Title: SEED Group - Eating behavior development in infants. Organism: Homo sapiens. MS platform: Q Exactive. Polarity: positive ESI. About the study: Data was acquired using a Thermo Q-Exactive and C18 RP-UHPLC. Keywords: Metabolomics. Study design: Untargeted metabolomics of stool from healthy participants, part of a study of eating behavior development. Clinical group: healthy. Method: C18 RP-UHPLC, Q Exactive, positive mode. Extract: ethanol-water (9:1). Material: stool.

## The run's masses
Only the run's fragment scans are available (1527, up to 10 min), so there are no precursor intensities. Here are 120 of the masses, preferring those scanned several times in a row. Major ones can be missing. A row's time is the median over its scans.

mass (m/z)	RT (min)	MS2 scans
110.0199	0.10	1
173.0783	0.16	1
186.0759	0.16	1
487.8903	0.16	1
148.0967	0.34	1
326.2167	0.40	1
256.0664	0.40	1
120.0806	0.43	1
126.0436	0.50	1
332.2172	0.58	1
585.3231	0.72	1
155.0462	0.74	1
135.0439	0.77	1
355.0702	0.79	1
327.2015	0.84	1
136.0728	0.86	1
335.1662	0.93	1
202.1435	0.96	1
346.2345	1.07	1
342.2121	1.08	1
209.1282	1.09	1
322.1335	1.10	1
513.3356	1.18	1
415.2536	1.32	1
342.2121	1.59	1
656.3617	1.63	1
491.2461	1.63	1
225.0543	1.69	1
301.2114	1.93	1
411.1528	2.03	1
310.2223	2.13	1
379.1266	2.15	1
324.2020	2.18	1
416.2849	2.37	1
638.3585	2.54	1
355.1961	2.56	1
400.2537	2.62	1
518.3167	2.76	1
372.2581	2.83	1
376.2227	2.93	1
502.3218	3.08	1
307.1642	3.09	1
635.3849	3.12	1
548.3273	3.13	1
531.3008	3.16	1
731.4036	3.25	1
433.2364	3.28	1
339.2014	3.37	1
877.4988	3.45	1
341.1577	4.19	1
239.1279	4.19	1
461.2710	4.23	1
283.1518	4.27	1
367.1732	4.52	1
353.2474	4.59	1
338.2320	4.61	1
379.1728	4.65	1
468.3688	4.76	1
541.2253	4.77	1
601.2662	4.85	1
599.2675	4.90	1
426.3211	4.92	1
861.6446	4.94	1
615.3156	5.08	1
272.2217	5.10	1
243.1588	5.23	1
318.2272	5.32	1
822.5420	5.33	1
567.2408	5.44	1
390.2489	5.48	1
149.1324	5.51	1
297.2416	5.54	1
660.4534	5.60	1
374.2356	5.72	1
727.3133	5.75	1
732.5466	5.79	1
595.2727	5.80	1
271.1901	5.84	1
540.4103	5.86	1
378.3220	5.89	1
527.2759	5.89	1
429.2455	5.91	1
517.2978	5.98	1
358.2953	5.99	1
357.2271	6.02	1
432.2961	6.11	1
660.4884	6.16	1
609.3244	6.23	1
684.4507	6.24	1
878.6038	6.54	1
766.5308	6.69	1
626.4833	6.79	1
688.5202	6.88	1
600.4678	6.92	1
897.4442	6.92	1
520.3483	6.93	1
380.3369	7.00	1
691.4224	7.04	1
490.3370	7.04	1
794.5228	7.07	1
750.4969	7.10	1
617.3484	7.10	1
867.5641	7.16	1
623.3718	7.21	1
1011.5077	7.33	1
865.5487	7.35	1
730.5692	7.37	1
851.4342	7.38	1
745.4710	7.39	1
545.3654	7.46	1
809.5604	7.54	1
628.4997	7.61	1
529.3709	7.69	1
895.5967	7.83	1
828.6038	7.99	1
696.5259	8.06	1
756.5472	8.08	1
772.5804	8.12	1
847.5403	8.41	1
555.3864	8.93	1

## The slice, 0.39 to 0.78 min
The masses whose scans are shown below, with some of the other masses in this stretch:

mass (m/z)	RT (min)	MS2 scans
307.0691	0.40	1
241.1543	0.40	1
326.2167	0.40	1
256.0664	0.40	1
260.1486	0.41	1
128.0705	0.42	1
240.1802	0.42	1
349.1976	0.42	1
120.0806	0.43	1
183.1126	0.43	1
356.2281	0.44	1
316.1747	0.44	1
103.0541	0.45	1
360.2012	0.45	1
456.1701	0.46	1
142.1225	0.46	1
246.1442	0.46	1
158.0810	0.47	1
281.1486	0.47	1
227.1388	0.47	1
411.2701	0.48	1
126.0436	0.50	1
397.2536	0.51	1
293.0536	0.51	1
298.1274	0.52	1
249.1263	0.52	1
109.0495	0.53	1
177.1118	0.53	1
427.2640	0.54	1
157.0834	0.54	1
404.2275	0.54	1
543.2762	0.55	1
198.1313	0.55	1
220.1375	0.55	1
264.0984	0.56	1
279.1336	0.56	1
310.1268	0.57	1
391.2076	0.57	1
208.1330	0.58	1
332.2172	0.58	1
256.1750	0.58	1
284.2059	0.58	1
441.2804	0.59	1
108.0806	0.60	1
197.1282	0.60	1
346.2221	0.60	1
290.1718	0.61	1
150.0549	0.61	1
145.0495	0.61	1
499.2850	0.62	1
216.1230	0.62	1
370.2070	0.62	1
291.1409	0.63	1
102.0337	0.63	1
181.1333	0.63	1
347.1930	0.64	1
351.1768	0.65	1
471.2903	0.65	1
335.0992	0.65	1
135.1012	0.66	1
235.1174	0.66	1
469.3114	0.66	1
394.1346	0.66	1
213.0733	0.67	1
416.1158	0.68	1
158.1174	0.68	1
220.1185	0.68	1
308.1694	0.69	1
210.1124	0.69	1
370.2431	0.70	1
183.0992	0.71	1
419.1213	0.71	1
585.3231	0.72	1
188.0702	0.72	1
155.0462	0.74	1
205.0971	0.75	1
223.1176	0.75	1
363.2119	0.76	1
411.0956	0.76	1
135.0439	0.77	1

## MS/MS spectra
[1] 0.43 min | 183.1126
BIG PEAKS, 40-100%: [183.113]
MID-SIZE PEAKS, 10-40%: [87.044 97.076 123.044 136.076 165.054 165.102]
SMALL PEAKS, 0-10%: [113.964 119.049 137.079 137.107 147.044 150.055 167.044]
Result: Ion formula C9H15N2O2+; adduct and structure open.
Annotated peaks:
- 87.044 C4H7O2+ (loss of C5H8N2)
- 97.076 C5H9N2+ (loss of C4H6O2)
- 119.049 C8H7O+
- 123.044 C7H7O2+ (loss of C2H8N2)
- 136.076 C8H10NO+ (loss of CH5NO)
- 137.107 C8H13N2+ (loss of CH2O2)
- 165.102 C9H13N2O+ (loss of H2O)
- 183.113 C9H15N2O2+ precursor

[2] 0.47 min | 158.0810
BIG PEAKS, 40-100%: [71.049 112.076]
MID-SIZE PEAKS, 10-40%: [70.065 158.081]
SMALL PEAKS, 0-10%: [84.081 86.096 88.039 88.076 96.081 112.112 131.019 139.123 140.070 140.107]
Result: C7H12NO3+; most likely C7H11NO3 as [M+H]+. No structure assigned.
Annotated peaks:
- 70.065 C4H8N+ (loss of C3H4O3)
- 71.049 C4H7O+ (loss of C3H5NO2)
- 84.081 C5H10N+ (loss of C2H2O3)
- 86.096 C5H12N+ (loss of C2O3)
- 88.039 C3H6NO2+ (loss of C4H6O)
- 88.076 C4H10NO+ (loss of C3H2O2)
- 96.081 C6H10N+ (loss of CH2O3)
- 112.076 C6H10NO+ (loss of CH2O2)
- 140.070 C7H10NO2+ (loss of H2O)
- 158.081 C7H12NO3+ precursor

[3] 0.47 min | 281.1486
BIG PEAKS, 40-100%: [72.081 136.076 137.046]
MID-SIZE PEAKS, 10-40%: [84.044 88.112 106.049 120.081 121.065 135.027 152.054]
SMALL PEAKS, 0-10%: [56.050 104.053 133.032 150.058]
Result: C14H21N2O4+; most likely C14H20N2O4 as [M+H]+. No structure assigned.
Annotated peaks:
- 56.050 C3H6N+
- 72.081 C4H10N+
- 84.044 C4H6NO+
- 88.112 C5H14N+
- 120.081 C8H10N+
- 121.065 C8H9O+
- 136.076 C8H10NO+

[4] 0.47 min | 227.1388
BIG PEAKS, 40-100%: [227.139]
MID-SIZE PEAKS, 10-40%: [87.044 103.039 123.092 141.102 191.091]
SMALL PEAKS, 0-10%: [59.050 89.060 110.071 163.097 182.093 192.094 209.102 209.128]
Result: Ion formula C11H19N2O3+; adduct and structure open.
Annotated peaks:
- 59.050 C3H7O+
- 87.044 C4H7O2+
- 103.039 C4H7O3+
- 123.092 C7H11N2+
- 141.102 C7H13N2O+ (loss of C4H6O2)
- 209.128 C11H17N2O2+ (loss of H2O)
- 227.139 C11H19N2O3+ precursor

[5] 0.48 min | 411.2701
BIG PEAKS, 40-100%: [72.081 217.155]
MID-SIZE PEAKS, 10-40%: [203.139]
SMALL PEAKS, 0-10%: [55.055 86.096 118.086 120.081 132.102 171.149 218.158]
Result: Tentatively Dexpanthenol, CC(C)(CO)C(O)C(=O)NCCCO or a related isomer (C9H19NO4, [2M+H]+). This ion alone may not settle the call.
Annotated peaks:
- 72.081 C4H10N+
- 86.096 C5H12N+
- 118.086 C5H12NO2+
- 132.102 C6H14NO2+
- 171.149 C9H19N2O+
- 203.139 C9H19N2O3+
- 217.155 C10H21N2O3+

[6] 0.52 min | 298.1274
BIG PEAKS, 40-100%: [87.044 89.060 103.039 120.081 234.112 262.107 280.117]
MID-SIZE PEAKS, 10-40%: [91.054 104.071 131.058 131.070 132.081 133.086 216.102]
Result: C14H20NO6+; most likely C14H19NO6 as [M+H]+. No structure assigned. Class: Carboxylic acids and derivatives.
Annotated peaks:
- 87.044 C4H7O2+
- 89.060 C4H9O2+
- 91.054 C7H7+
- 103.039 C4H7O3+
- 104.071 C4H10NO2+
- 120.081 C8H10N+
- 131.070 C6H11O3+
- 132.081 C9H10N+
- 216.102 C13H14NO2+
- 234.112 C13H16NO3+ (loss of CH2O2 + H2O)
- 262.107 C14H16NO4+ (loss of 2 H2O)
- 280.117 C14H18NO5+ (loss of H2O)
Candidates for C14H19NO6 [M+H]+, with the chance of each:
- O=C(O)C(Cc1ccccc1)NCC1(O)OCC(O)C1O, p=24%
- O=C(O)C(Cc1ccccc1)NCC(=O)C(O)C(O)CO, p=19%
- not listed, p=57%

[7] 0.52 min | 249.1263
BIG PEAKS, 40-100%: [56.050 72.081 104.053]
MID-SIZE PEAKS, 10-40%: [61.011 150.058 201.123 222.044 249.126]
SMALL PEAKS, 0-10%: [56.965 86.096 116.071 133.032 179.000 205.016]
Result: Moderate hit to met-val, C(CSC)C(N)C(=O)NC(C(=O)O)C(C)C; C10H20N2O3S as [M+H]+. The formula is firmer than the structure.
Annotated peaks:
- 56.050 C3H6N+
- 61.011 C2H5S+
- 72.081 C4H10N+
- 86.096 C5H12N+
- 104.053 C4H10NS+
- 116.071 C5H10NO2+
- 201.123 C9H17N2O3+ (loss of CH4S)
- 249.126 C10H21N2O3S+ precursor

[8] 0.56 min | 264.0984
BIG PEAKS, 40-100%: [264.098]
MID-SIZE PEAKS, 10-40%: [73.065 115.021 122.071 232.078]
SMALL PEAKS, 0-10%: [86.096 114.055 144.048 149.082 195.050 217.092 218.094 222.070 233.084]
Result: Neutral losses: CH2O2 to 218.094. Low-mass fragments fit 122.071 C6H8N3+, 114.055 C5H8NO2+, 86.096 C5H12N+, 73.065 C4H9O+. Often a marker: 86.096 (leucine or isoleucine immonium); isomers are possible. No formula scored well. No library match.

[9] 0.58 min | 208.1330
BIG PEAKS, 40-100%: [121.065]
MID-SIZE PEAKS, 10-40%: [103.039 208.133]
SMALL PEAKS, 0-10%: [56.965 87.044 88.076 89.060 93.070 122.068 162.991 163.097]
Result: Ion formula C12H18NO2+; adduct and structure open.
Annotated peaks:
- 87.044 C4H7O2+
- 121.065 C8H9O+ (loss of C4H9NO)
- 208.133 C12H18NO2+ precursor

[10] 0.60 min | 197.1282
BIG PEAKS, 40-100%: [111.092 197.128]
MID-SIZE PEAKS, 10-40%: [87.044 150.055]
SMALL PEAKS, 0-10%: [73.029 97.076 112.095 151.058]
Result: Ion formula C10H17N2O2+; adduct and structure open.
Annotated peaks:
- 73.029 C3H5O2+
- 87.044 C4H7O2+
- 111.092 C6H11N2+ (loss of C4H6O2)
- 197.128 C10H17N2O2+ precursor

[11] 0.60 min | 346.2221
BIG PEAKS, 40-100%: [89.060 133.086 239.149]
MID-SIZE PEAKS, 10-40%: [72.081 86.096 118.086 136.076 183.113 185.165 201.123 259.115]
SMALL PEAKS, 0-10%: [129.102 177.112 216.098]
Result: Best ion formula, uncertain: C17H32NO6+. The call may need more than this one scan.
Annotated peaks:
- 89.060 C4H9O2+
- 177.112 C8H17O4+
- 239.149 C10H23O6+

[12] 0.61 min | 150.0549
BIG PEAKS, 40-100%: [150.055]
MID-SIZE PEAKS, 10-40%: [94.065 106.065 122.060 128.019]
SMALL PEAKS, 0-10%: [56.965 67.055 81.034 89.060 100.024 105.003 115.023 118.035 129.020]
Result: Ion formula C8H8NO2+; adduct and structure open.
Annotated peaks:
- 67.055 C5H7+ (loss of C3HNO2)
- 81.034 C5H5O+ (loss of C3H3NO)
- 94.065 C6H8N+ (loss of C2O2)
- 106.065 C7H8N+ (loss of CO2)
- 122.060 C7H8NO+ (loss of CO)
- 150.055 C8H8NO2+ precursor

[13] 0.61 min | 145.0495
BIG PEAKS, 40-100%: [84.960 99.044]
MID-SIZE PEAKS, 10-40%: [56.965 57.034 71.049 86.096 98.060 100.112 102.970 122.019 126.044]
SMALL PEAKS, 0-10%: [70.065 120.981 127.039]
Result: Neutral losses: CH2O2 to 99.044, C2H2O3 to 71.049. Low-mass fragments fit 127.039 C6H7O3+, 99.044 C5H7O2+, 71.049 C4H7O+, 57.034 C3H5O+. No formula scored well. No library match.

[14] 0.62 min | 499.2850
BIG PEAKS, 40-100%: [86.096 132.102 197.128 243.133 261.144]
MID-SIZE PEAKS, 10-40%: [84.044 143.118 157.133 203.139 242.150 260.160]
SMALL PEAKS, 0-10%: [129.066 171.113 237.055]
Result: Low-mass fragments fit 157.133 C8H17N2O+, 143.118 C7H15N2O+, 132.102 C6H14NO2+, 129.066 C5H9N2O2+, 86.096 C5H12N+, 84.044 C4H6NO+. Often a marker: 86.096 (leucine or isoleucine immonium), 84.044 (glutamate or glutamine fragment); isomers are possible. No formula scored well. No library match.

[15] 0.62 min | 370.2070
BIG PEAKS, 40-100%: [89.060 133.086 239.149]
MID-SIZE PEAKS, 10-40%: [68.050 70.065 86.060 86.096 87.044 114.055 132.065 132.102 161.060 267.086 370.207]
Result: Ion formula C15H32NO9+; adduct and structure open.
Annotated peaks:
- 68.050 C4H6N+
- 70.065 C4H8N+
- 86.060 C4H8NO+
- 86.096 C5H12N+
- 87.044 C4H7O2+
- 89.060 C4H9O2+
- 114.055 C5H8NO2+
- 132.065 C5H10NO3+
- 132.102 C6H14NO2+
- 161.060 C10H9O2+
- 239.149 C10H23O6+
- 370.207 C15H32NO9+ precursor

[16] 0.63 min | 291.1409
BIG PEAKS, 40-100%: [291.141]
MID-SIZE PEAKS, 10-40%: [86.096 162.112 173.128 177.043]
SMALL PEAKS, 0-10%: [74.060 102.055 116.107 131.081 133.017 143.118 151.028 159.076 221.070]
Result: Low-mass fragments fit 162.112 C7H16NO3+, 159.076 C6H11N2O3+, 143.118 C7H15N2O+, 131.081 C5H11N2O2+, 116.107 C6H14NO+, 102.055 C4H8NO2+, 86.096 C5H12N+, 74.060 C3H8NO+. Often a marker: 86.096 (leucine or isoleucine immonium); isomers are possible. No formula scored well. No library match.

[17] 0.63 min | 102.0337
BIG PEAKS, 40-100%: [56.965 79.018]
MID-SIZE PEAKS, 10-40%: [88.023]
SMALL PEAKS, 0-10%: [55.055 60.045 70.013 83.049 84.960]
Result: No formula scored well. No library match.

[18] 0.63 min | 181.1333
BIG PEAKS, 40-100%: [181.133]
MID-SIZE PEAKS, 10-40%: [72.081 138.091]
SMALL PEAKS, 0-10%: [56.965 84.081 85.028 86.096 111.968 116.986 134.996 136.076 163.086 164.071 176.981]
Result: Ion formula C10H17N2O+; adduct and structure open.
Annotated peaks:
- 72.081 C4H10N+
- 84.081 C5H10N+ (loss of C5H7NO)
- 86.096 C5H12N+ (loss of C5H5NO)
- 136.076 C8H10NO+ (loss of C2H7N)
- 138.091 C8H12NO+ (loss of C2H5N)
- 181.133 C10H17N2O+ precursor

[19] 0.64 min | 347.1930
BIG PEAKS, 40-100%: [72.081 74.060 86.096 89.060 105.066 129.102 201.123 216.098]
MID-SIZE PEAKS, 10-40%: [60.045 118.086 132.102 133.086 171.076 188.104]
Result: Tentatively Ser-Gln-Ile, CCC(C)C(NC(=O)C(CCC(N)=O)NC(=O)C(N)CO)C(=O)O or a related isomer (C14H26N4O6, [M+H]+).
Annotated peaks:
- 60.045 C2H6NO+
- 72.081 C4H10N+
- 74.060 C3H8NO+
- 86.096 C5H12N+
- 89.060 C4H9O2+
- 105.066 C3H9N2O2+
- 118.086 C5H12NO2+
- 129.102 C6H13N2O+
- 132.102 C6H14NO2+
- 171.076 C7H11N2O3+
- 201.123 C9H17N2O3+
- 216.098 C8H14N3O4+
Candidates for C14H26N4O6 [M+H]+, with the chance of each:
- Ser-Gln-Ile, CCC(C)C(NC(=O)C(CCC(N)=O)NC(=O)C(N)CO)C(=O)O, p=12%
- Gln-Ser-Ile, CCC(C)C(NC(=O)C(CO)NC(=O)C(N)CCC(N)=O)C(=O)O, p=5%
- Ser-Gln-Leu, CC(C)CC(NC(=O)C(CCC(N)=O)NC(=O)C(N)CO)C(=O)O, p=4%
- Gln-Ser-Leu, CC(C)CC(NC(=O)C(CO)NC(=O)C(N)CCC(N)=O)C(=O)O, p=3%
- not listed, p=76%

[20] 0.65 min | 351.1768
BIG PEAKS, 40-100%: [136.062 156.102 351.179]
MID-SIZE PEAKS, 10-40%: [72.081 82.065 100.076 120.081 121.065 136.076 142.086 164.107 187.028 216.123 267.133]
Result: Low-mass fragments fit 156.102 C8H14NO2+, 142.086 C7H12NO2+, 136.076 C8H10NO+, 136.062 C5H6N5+, 121.065 C8H9O+, 120.081 C8H10N+, 100.076 C5H10NO+, 82.065 C5H8N+, 72.081 C4H10N+. Often a marker: 136.076 (tyrosine immonium), 136.062 (protonated adenine), 120.081 (phenylalanine immonium); isomers are possible. No formula scored well. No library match.

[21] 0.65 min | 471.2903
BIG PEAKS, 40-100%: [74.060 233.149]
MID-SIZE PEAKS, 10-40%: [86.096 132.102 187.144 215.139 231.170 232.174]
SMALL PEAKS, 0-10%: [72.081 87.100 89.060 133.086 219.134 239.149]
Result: Candidate ion formulas, none certain: C20H43N2O10+, score 0.56; C24H43N2O5S+, score 0.08. Under C20H43N2O10+: assigned ions: 239.149 C10H23O6+, 233.149 C10H21N2O4+, 231.170 C11H23N2O3+, 219.134 C9H19N2O4+, 215.139 C10H19N2O3+, 187.144 C9H19N2O2+, 132.102 C6H14NO2+, 89.060 C4H9O2+, 86.096 C5H12N+, 74.060 C3H8NO+, 72.081 C4H10N+. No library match.

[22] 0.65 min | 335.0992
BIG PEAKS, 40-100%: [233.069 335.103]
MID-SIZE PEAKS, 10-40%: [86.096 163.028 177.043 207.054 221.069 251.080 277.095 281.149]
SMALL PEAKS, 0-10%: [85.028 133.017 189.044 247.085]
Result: Likely metal adduct ion.

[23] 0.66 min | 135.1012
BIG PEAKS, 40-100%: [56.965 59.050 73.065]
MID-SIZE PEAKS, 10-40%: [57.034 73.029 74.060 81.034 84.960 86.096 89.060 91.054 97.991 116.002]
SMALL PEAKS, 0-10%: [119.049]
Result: Neutral losses: C2H6O to 89.060. Low-mass fragments fit 89.060 C4H9O2+, 86.096 C5H12N+, 74.060 C3H8NO+, 73.065 C4H9O+, 59.050 C3H7O+. No formula scored well. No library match.

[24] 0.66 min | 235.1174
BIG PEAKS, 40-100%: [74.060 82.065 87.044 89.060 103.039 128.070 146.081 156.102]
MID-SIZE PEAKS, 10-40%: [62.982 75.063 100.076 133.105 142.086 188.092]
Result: Neutral losses: C6H10O4 to 89.060. Low-mass fragments fit 156.102 C8H14NO2+, 142.086 C7H12NO2+, 103.039 C4H7O3+, 100.076 C5H10NO+, 89.060 C4H9O2+, 87.044 C4H7O2+, 82.065 C5H8N+, 74.060 C3H8NO+. Often a marker: 89.060 (polyethylene glycol unit); isomers are possible. No formula scored well. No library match.

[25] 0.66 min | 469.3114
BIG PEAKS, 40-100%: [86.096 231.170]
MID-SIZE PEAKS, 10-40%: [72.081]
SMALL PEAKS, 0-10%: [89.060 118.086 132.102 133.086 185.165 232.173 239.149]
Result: Low-mass fragments fit 86.096 C5H12N+, 72.081 C4H10N+. Often a marker: 86.096 (leucine or isoleucine immonium); isomers are possible. Candidate ion formulas, none certain: C21H45N2O9+, score 0.30. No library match.

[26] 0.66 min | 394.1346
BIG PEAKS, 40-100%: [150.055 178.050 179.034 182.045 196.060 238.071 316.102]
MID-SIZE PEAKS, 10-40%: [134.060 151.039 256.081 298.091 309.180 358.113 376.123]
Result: Ion formula C15H24NO11+; adduct and structure open.
Annotated peaks:
- 134.060 C8H8NO+
- 150.055 C8H8NO2+
- 151.039 C8H7O3+
- 178.050 C9H8NO3+
- 179.034 C9H7O4+
- 182.045 C8H8NO4+
- 196.060 C9H10NO4+
- 256.081 C11H14NO6+
- 298.091 C13H16NO7+
- 316.102 C13H18NO8+ (loss of C2H6O3)
- 358.113 C15H20NO9+ (loss of 2 H2O)
- 376.123 C15H22NO10+ (loss of H2O)

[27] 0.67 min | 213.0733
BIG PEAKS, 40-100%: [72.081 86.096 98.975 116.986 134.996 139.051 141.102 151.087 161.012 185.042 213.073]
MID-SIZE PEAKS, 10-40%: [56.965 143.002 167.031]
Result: Neutral losses: C2H4 to 185.042, C2H6O to 167.031. No formula scored well. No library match.

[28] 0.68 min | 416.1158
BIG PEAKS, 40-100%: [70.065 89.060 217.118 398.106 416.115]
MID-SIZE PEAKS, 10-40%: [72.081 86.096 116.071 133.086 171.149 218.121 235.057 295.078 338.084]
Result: C15H23NNaO11+; most likely C15H23NO11 as [M+Na]+. No structure assigned. A better scan would help confirm this.
Annotated peaks:
- 70.065 C4H8N+
- 72.081 C4H10N+
- 86.096 C5H12N+
- 89.060 C4H9O2+
- 116.071 C5H10NO2+
- 235.057 C10H12NaO5+
- 295.078 C12H16NaO7+
- 338.084 C13H17NNaO8+ (loss of C2H6O3)
- 398.106 C15H21NNaO10+ (loss of H2O)
- 416.115 C15H23NNaO11+ precursor
Candidates for C15H23NO11 [M+Na]+, with the chance of each:
- CC(=O)NC1C(O)CC(O)(C(=O)O)OC1C(OC(C)=O)C(O)COC(C)=O, p=14%
- CC(=O)NC1C(O)CC(O)(C(=O)O)OC1C(O)C(COC(C)=O)OC(C)=O, p=5%
- CC(=O)NC(C(O)CC(=O)C(=O)O)C(O)C(OC(C)=O)C(O)COC(C)=O, p=4%
- CC(=O)NC1C(C(O)C(O)CO)OC(O)(C(=O)O)C(C(C)=O)(C(C)=O)C1O, p=3%
- not listed, p=74%

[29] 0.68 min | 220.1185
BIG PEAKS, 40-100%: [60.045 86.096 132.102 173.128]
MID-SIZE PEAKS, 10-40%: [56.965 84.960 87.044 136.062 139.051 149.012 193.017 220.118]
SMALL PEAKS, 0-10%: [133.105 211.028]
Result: C9H18NO5+; most likely C9H17NO5 as [M+H]+. No structure assigned. Class: Carboxylic acids and derivatives.
Annotated peaks:
- 60.045 C2H6NO+
- 86.096 C5H12N+
- 87.044 C4H7O2+
- 132.102 C6H14NO2+ (loss of C3H4O3)
- 220.118 C9H18NO5+ precursor

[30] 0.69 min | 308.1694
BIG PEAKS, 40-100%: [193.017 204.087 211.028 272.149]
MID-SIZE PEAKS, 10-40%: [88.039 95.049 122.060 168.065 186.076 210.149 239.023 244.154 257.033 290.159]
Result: Neutral losses: H2O to 290.159, 2 H2O to 272.149, CH2O2 + H2O to 244.154. Low-mass fragments fit 122.060 C7H8NO+, 95.049 C6H7O+, 88.039 C3H6NO2+. No formula scored well. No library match.

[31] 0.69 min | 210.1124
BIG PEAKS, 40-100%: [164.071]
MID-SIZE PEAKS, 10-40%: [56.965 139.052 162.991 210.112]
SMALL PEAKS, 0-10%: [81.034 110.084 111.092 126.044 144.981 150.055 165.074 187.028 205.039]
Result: C11H16NO3+; most likely C11H15NO3 as [M+H]+. No structure assigned.
Annotated peaks:
- 150.055 C8H8NO2+ (loss of C3H8O)
- 164.071 C9H10NO2+ (loss of C2H6O)
- 210.112 C11H16NO3+ precursor

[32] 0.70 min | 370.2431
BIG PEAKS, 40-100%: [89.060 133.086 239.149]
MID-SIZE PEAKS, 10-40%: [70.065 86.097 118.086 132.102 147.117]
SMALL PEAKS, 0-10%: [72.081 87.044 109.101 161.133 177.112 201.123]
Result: Best ion formula, uncertain: C17H32N5O4+. This ion alone may not settle the call.
Annotated peaks:
- 70.065 C4H8N+
- 72.081 C4H10N+
- 86.097 C5H12N+
- 87.044 C4H7O2+
- 109.101 C8H13+
- 118.086 C5H12NO2+
- 132.102 C6H14NO2+
- 147.117 C11H15+
- 161.133 C12H17+
- 201.123 C9H17N2O3+

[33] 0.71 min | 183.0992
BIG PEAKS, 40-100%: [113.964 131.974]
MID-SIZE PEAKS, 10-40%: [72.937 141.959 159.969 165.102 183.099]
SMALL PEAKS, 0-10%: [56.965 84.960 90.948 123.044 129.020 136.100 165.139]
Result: Likely inorganic or metal-containing ion.

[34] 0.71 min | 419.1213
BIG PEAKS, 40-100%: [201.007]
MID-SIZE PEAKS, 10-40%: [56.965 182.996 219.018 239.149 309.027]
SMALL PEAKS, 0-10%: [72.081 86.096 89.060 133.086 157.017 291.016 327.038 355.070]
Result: Low-mass fragments fit 89.060 C4H9O2+, 86.096 C5H12N+, 72.081 C4H10N+. No formula scored well. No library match.

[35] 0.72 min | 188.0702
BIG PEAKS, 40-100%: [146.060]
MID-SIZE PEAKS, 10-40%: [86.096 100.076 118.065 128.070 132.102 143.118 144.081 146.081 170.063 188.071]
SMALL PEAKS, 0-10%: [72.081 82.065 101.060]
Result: Ion formula C11H10NO2+; adduct and structure open.

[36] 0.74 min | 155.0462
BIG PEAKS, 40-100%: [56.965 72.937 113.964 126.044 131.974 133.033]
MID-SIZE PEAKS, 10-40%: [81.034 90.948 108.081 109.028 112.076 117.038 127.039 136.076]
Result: Low-mass fragments fit 127.039 C6H7O3+, 109.028 C6H5O2+, 81.034 C5H5O+. No formula scored well. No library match.

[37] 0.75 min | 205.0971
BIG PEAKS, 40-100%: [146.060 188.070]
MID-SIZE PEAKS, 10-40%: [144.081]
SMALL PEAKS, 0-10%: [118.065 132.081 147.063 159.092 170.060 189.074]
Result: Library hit: Tryptophan; C11H12N2O2; [M+H]+; NC(Cc1c[nH]c2ccccc12)C(=O)O. Alternative with the same formula: O=C(O)CNCc1c[nH]c2ccccc12.
Annotated peaks:
- 118.065 C8H8N+ (loss of C3H5NO2)
- 132.081 C9H10N+ (loss of C2H3NO2)
- 144.081 C10H10N+ (loss of CH3NO2)
- 146.060 C9H8NO+ (loss of C2H5NO)
- 159.092 C10H11N2+ (loss of CH2O2)
- 170.060 C11H8NO+ (loss of H2O + NH3)
- 188.070 C11H10NO2+ (loss of NH3)

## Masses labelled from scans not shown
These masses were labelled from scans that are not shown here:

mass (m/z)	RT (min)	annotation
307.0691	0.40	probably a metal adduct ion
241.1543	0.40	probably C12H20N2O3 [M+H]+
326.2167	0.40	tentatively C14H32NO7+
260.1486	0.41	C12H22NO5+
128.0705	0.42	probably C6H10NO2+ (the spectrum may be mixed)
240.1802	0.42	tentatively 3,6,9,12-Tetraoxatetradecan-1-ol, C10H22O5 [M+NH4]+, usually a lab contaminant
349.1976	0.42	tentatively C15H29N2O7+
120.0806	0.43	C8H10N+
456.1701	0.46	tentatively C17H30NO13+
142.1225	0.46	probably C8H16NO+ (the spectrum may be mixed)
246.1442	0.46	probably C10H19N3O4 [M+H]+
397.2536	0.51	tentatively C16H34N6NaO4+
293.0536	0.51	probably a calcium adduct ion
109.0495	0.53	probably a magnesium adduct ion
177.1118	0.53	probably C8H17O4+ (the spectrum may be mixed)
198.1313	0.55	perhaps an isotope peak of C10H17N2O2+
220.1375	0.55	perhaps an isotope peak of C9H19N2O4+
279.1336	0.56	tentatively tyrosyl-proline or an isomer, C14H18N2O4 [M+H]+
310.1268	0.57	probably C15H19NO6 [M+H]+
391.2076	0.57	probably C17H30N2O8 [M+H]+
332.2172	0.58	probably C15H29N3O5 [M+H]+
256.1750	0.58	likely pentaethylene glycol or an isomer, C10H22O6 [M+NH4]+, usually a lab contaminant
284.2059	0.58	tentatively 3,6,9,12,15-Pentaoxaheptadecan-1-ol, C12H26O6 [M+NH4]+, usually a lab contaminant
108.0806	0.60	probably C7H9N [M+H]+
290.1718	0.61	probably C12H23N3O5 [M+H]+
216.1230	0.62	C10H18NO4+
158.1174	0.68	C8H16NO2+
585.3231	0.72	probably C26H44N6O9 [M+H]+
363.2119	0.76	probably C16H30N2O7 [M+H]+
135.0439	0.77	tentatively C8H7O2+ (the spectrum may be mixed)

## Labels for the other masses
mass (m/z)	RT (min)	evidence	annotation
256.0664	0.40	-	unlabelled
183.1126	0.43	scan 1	C9H15N2O2+
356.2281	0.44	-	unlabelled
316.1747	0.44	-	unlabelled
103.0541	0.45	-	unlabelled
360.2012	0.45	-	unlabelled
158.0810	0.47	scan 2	probably C7H11NO3 [M+H]+
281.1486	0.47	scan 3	probably C14H20N2O4 [M+H]+
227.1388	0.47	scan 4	C11H19N2O3+
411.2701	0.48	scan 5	tentatively Dexpanthenol or an isomer, C9H19NO4 [2M+H]+
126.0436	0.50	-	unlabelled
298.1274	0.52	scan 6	probably C14H19NO6 [M+H]+
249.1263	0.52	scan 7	tentatively met-val or an isomer, C10H20N2O3S [M+H]+
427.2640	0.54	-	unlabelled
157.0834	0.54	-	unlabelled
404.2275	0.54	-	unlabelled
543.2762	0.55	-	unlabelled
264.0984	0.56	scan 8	unlabelled
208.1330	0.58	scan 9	C12H18NO2+
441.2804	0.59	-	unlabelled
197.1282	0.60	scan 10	C10H17N2O2+
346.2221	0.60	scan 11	tentatively C17H32NO6+
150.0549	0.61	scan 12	C8H8NO2+
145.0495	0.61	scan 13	unlabelled
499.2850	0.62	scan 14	unlabelled
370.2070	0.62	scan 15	C15H32NO9+
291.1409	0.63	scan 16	unlabelled
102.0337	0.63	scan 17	unlabelled
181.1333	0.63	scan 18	C10H17N2O+
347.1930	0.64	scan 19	tentatively Ser-Gln-Ile or an isomer, C14H26N4O6 [M+H]+
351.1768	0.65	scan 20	unlabelled
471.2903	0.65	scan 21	unlabelled
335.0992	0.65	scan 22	probably a metal adduct ion
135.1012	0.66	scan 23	unlabelled
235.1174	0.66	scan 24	unlabelled
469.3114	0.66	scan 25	unlabelled
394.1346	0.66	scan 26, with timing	probably [M+H]+ of the molecule that gives 416.1158 (C15H23NO11)
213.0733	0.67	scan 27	unlabelled
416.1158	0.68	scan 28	probably C15H23NO11 [M+Na]+
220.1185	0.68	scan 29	probably C9H17NO5 [M+H]+
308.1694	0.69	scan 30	unlabelled
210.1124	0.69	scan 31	probably C11H15NO3 [M+H]+
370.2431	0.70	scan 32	tentatively C17H32N5O4+
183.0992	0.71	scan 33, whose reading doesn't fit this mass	unlabelled
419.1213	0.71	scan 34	unlabelled
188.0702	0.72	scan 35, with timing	probably [M+H-NH3]+ of the molecule that gives 205.0971 (putatively Tryptophan or an isomer)
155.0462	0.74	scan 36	unlabelled
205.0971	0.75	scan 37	putatively Tryptophan or an isomer, C11H12N2O2 [M+H]+
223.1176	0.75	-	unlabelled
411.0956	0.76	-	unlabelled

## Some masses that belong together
- At 0.68 min, 2 masses probably come from one molecule, C15H23NO11: 416.1158 [M+Na]+ and 394.1346 [M+H]+.
- At 0.75 min, 2 masses probably come from one molecule, putatively Tryptophan or an isomer (C11H12N2O2): 205.0971 [M+H]+ and 188.0702 [M+H-NH3]+.